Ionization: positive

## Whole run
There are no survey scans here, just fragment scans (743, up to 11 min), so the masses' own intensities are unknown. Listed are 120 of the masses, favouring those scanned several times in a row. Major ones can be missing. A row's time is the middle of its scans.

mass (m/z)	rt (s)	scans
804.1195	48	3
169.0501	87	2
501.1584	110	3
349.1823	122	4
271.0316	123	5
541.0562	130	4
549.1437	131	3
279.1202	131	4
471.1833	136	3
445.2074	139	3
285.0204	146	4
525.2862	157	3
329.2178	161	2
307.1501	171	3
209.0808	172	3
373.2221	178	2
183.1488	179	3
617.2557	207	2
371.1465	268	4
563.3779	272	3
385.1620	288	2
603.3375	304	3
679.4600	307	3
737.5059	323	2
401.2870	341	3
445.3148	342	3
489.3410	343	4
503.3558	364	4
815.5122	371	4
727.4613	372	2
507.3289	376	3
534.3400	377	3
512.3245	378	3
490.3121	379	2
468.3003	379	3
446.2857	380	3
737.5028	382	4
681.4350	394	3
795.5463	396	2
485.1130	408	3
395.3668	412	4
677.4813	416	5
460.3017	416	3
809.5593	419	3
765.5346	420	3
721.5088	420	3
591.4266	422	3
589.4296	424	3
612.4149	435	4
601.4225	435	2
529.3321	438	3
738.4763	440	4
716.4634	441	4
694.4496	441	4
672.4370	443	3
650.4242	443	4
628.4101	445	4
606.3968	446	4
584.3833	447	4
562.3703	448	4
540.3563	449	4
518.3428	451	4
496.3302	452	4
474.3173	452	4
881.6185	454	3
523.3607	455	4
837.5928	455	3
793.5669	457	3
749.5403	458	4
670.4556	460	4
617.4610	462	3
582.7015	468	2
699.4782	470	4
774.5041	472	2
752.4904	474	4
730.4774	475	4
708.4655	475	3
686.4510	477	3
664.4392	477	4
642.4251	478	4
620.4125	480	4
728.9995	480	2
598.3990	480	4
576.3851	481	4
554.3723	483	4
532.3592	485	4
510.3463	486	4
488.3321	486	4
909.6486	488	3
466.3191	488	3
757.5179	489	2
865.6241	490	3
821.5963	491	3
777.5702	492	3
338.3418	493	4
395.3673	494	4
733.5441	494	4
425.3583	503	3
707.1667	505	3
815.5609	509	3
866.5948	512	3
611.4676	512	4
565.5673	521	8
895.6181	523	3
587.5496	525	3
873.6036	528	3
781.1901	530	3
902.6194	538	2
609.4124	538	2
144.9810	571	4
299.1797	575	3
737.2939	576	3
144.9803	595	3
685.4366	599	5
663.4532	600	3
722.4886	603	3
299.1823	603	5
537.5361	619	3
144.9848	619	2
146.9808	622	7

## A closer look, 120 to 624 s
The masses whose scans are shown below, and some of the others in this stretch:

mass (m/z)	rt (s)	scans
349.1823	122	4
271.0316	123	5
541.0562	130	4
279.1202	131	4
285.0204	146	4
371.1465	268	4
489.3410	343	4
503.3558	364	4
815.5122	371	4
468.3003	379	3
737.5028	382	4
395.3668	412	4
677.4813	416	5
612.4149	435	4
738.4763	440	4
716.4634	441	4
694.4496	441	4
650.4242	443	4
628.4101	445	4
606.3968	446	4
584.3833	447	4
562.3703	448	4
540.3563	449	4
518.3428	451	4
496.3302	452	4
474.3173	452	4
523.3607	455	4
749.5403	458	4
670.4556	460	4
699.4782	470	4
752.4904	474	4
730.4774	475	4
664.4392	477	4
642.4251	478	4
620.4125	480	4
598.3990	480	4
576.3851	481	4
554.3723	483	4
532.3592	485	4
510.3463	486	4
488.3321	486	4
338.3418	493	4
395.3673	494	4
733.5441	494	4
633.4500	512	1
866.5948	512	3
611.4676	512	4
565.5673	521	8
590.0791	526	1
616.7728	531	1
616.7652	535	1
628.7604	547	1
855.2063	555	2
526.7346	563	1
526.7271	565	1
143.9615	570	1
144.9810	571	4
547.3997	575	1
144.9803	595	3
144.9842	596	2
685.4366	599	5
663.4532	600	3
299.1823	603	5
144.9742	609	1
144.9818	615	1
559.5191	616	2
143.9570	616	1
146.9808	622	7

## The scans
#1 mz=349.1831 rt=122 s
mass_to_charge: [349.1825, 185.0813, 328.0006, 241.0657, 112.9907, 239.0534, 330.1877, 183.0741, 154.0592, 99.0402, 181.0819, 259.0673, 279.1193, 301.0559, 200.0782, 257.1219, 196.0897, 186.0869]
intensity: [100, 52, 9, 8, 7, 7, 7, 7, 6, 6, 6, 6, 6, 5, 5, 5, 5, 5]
Tentative composition C14H30NaO8+. This ion alone may not settle the call.

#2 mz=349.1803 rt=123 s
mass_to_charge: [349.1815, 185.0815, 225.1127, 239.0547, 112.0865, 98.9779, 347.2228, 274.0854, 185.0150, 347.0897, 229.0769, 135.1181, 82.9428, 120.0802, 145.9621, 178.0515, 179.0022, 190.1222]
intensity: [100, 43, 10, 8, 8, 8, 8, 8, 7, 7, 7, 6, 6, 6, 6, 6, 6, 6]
Small ions: 120.0802 C8H10N+, 112.0865 C5H10N3+.

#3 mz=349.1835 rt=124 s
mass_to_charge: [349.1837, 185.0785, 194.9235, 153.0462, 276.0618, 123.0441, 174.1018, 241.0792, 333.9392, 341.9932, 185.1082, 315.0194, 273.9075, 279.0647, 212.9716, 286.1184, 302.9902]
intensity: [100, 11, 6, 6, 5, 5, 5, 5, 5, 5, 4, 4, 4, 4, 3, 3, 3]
Tentative composition C14H30NaO8+. This ion alone may not settle the call.

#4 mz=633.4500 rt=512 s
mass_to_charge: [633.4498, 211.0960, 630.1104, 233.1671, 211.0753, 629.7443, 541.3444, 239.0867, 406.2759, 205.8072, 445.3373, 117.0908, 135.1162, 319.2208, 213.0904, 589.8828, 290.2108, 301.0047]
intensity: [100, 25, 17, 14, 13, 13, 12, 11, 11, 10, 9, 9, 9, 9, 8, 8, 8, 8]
Tentative composition C39H62NaO5+. This ion alone may not settle the call.

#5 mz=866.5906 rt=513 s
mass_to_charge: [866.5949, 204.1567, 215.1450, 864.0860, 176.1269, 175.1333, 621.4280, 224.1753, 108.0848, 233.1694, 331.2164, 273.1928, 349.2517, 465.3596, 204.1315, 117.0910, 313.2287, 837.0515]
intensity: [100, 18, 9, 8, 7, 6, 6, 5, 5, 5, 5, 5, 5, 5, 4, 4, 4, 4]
Small ions: 117.0910 C6H13O2+.

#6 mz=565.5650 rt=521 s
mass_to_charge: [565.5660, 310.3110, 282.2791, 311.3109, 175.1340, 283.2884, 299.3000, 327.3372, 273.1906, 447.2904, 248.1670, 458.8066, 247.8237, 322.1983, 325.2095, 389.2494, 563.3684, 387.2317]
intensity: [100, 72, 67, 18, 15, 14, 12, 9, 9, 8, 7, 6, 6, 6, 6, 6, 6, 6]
Tentatively N-[2-(hexadecanoylamino)ethyl]octadecanamide, CCCCCCCCCCCCCCCCCC(=O)NCCNC(=O)CCCCCCCCCCCCCCC or a related isomer (C36H72N2O2, [M+H]+). This scan alone may not settle the call. Estimated probability 0.68.

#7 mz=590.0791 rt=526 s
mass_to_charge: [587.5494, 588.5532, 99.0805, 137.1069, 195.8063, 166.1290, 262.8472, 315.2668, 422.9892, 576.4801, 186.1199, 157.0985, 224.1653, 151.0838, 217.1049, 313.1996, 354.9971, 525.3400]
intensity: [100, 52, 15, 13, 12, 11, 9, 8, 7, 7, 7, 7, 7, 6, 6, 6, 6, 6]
Tentative composition C21H26BrN7NaO5S+. Much of the strong signal is not assigned to this ion.

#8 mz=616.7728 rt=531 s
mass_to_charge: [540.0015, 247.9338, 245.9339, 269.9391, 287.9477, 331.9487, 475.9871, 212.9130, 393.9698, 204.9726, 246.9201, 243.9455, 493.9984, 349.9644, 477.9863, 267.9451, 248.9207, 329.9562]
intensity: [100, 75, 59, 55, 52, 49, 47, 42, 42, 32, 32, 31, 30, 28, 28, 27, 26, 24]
Reads as inorganic or metal-containing ion. Estimated probability 0.65.

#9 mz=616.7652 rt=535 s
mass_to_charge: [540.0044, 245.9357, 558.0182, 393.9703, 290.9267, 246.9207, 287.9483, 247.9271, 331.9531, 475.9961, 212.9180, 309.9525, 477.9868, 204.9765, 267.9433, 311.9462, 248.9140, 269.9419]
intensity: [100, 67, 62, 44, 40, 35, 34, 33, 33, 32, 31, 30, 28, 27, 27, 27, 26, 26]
Reads as inorganic or metal-containing ion. Estimated probability 0.65.

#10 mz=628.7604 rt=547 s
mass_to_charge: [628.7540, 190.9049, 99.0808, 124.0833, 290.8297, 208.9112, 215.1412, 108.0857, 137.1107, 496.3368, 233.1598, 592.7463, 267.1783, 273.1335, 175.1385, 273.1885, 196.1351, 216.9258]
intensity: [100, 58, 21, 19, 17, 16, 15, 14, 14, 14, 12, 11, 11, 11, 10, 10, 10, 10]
Small ions: 99.0808 C6H11O+.

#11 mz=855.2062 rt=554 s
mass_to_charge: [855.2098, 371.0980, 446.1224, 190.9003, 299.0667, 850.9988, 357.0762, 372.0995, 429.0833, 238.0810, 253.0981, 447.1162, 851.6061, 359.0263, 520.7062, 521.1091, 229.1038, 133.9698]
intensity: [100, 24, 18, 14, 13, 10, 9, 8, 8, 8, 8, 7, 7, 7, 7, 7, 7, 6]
Tentative composition C42H40NaO18+. This scan alone may not settle the call.

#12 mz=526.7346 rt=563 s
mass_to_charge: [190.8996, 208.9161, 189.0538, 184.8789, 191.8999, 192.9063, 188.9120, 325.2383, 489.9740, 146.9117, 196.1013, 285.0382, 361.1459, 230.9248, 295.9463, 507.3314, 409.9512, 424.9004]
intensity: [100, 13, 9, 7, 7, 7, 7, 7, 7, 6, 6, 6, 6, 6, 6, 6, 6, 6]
Reads as inorganic or metal-containing ion. Estimated probability 0.65.

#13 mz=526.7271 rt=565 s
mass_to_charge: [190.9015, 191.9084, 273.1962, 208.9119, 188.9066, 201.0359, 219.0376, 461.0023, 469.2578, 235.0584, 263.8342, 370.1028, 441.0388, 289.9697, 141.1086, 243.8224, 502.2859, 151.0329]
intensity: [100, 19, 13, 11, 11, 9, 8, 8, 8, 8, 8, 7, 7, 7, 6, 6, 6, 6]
Reads as inorganic or metal-containing ion. This scan alone may not settle the call. Estimated probability 0.78.

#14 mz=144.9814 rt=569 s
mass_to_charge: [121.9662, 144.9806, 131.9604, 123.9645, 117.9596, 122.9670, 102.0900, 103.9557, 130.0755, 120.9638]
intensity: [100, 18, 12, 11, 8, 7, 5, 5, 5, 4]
Reads as inorganic or metal-containing ion. Estimated probability 0.80.

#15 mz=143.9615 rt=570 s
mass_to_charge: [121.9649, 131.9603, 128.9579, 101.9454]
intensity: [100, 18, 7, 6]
Reads as inorganic or metal-containing ion. Estimated probability 0.65.

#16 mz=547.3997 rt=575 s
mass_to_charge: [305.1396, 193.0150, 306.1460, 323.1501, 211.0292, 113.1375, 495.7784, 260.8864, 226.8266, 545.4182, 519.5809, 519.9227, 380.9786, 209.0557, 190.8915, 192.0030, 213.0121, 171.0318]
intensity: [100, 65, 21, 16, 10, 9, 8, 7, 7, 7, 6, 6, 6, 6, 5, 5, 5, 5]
The ion is C33H55O6+.

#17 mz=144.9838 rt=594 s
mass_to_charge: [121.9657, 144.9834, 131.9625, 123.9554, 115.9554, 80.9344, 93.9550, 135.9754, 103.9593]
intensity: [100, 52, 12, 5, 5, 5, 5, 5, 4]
Reads as inorganic or metal-containing ion. Estimated probability 0.80.

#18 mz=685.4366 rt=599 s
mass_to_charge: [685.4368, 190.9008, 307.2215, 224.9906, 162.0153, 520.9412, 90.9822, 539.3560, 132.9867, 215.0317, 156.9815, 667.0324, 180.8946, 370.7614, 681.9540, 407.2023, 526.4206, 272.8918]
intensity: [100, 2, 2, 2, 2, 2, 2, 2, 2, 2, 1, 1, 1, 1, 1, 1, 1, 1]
The ion is C42H63NaO4P+. This ion alone may not settle the call.

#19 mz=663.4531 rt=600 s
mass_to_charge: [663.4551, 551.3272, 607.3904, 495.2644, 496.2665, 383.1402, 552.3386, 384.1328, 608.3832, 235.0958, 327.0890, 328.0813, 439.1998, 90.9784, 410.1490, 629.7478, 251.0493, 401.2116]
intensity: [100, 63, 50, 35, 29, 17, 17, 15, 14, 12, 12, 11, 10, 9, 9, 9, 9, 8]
Mass differences fit C4H8 to 607.3904. Peaks explained: 607.3904 C38H56O4P+, 551.3272 C34H48O4P+, 495.2644 C30H40O4P+, 383.1402 C22H24O4P+. Tentatively Tris(2,4-di-tert-butylphenyl)phosphate, CC(C)(C)c1ccc(OP(=O)(Oc2ccc(C(C)(C)C)cc2C(C)(C)C)Oc2ccc(C(C)(C)C)cc2C(C)(C)C)c(C(C)(C)C)c1 or a related isomer (C42H63O4P, [M+H]+).

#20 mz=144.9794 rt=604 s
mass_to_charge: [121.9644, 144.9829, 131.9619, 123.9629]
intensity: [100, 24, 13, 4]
Reads as inorganic or metal-containing ion. Estimated probability 0.80.

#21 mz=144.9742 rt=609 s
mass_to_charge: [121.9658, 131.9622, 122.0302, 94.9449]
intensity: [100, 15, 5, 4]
Reads as inorganic or metal-containing ion. Estimated probability 0.80.

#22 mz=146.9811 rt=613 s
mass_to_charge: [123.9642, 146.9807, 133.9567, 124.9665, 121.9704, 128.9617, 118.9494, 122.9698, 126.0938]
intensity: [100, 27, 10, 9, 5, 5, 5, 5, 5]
Reads as inorganic or metal-containing ion. Estimated probability 0.80.

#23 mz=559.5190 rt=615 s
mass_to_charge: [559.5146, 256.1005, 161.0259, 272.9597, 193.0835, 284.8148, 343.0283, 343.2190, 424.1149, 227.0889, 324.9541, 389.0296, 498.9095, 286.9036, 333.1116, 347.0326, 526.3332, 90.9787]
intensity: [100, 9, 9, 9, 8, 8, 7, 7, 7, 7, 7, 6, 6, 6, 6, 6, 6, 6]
Tentative composition C34H68N2NaO2+. This ion alone may not settle the call.

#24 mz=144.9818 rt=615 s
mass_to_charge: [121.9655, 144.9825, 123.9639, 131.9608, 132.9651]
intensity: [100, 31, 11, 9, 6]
Reads as inorganic or metal-containing ion. Estimated probability 0.80.

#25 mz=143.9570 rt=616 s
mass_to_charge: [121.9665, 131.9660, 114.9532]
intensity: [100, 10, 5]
Reads as inorganic or metal-containing ion. This scan alone may not settle the call. Estimated probability 0.78.

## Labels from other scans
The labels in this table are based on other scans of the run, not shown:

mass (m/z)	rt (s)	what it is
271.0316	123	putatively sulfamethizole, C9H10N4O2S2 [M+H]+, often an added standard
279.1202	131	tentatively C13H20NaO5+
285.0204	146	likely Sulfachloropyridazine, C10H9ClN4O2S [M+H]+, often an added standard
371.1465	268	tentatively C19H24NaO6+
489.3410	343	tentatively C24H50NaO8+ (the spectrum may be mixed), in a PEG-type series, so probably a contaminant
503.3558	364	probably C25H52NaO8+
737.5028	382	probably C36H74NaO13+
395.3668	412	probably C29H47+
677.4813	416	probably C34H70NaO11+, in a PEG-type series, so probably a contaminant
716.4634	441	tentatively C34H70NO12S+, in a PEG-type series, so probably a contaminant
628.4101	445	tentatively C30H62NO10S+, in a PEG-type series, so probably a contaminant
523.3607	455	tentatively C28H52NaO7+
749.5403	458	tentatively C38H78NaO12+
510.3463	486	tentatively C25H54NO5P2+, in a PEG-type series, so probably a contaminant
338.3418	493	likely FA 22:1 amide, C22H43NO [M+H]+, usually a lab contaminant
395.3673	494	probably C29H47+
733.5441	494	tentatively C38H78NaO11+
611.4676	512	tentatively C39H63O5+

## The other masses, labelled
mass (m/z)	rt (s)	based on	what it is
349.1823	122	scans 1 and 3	tentatively C14H30NaO8+
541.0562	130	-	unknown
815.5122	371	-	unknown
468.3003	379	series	likely an ethoxylated polymer, in a series 44.026 Da apart in neutral mass
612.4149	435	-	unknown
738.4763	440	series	likely an ethoxylated polymer, in a series 44.026 Da apart in neutral mass
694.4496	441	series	likely an ethoxylated polymer, in a series 44.026 Da apart in neutral mass
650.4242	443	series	likely an ethoxylated polymer, in a series 44.026 Da apart in neutral mass
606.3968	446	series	likely an ethoxylated polymer, in a series 44.026 Da apart in neutral mass
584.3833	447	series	likely an ethoxylated polymer, in a series 44.026 Da apart in neutral mass
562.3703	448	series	likely an ethoxylated polymer, in a series 44.026 Da apart in neutral mass
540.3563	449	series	likely an ethoxylated polymer, in a series 44.026 Da apart in neutral mass
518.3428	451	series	likely an ethoxylated polymer, in a series 44.026 Da apart in neutral mass
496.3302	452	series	likely an ethoxylated polymer, in a series 44.026 Da apart in neutral mass
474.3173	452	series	likely an ethoxylated polymer, in a series 44.026 Da apart in neutral mass
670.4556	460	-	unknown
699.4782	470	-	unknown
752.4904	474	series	likely an ethoxylated polymer, in a series 44.026 Da apart in neutral mass
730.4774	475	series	likely an ethoxylated polymer, in a series 44.026 Da apart in neutral mass
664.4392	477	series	likely an ethoxylated polymer, in a series 44.026 Da apart in neutral mass
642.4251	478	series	likely an ethoxylated polymer, in a series 44.026 Da apart in neutral mass
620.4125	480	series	likely an ethoxylated polymer, in a series 44.026 Da apart in neutral mass
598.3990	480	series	likely an ethoxylated polymer, in a series 44.026 Da apart in neutral mass
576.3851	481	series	likely an ethoxylated polymer, in a series 44.026 Da apart in neutral mass
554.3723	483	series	likely an ethoxylated polymer, in a series 44.026 Da apart in neutral mass
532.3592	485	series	likely an ethoxylated polymer, in a series 44.026 Da apart in neutral mass
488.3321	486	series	likely an ethoxylated polymer, in a series 44.026 Da apart in neutral mass
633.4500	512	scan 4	tentatively C39H62NaO5+
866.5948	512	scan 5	unknown
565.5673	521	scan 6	tentatively N-[2-(hexadecanoylamino)ethyl]octadecanamide or an isomer, C36H72N2O2 [M+H]+, usually a lab contaminant
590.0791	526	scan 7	tentatively C21H26BrN7NaO5S+ (the spectrum may be mixed)
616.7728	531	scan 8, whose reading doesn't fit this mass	unknown
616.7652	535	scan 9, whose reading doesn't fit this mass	unknown
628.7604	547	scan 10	unknown
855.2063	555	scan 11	tentatively C42H40NaO18+
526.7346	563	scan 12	probably an inorganic or metal-containing ion
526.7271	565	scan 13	probably an inorganic or metal-containing ion
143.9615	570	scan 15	probably an inorganic or metal-containing ion
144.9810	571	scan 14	probably an inorganic or metal-containing ion
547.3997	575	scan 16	probably C33H55O6+
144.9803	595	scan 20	probably an inorganic or metal-containing ion
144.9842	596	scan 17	probably an inorganic or metal-containing ion
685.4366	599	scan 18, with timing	probably [M+Na]+ of the molecule that gives 663.4532 (tentatively Tris(2,4-di-tert-butylphenyl)phosphate or an isomer), usually a lab contaminant
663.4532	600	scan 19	tentatively Tris(2,4-di-tert-butylphenyl)phosphate or an isomer, C42H63O4P [M+H]+, usually a lab contaminant
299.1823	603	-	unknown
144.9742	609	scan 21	probably an inorganic or metal-containing ion
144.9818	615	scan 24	probably an inorganic or metal-containing ion
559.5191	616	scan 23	tentatively C34H68N2NaO2+
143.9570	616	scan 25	probably an inorganic or metal-containing ion
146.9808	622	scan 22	probably an inorganic or metal-containing ion

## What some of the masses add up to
- At 600 s, 2 masses probably come from one molecule, tentatively Tris(2,4-di-tert-butylphenyl)phosphate or an isomer (C42H63O4P), usually a lab contaminant: 663.4532 [M+H]+ and 685.4366 [M+Na]+.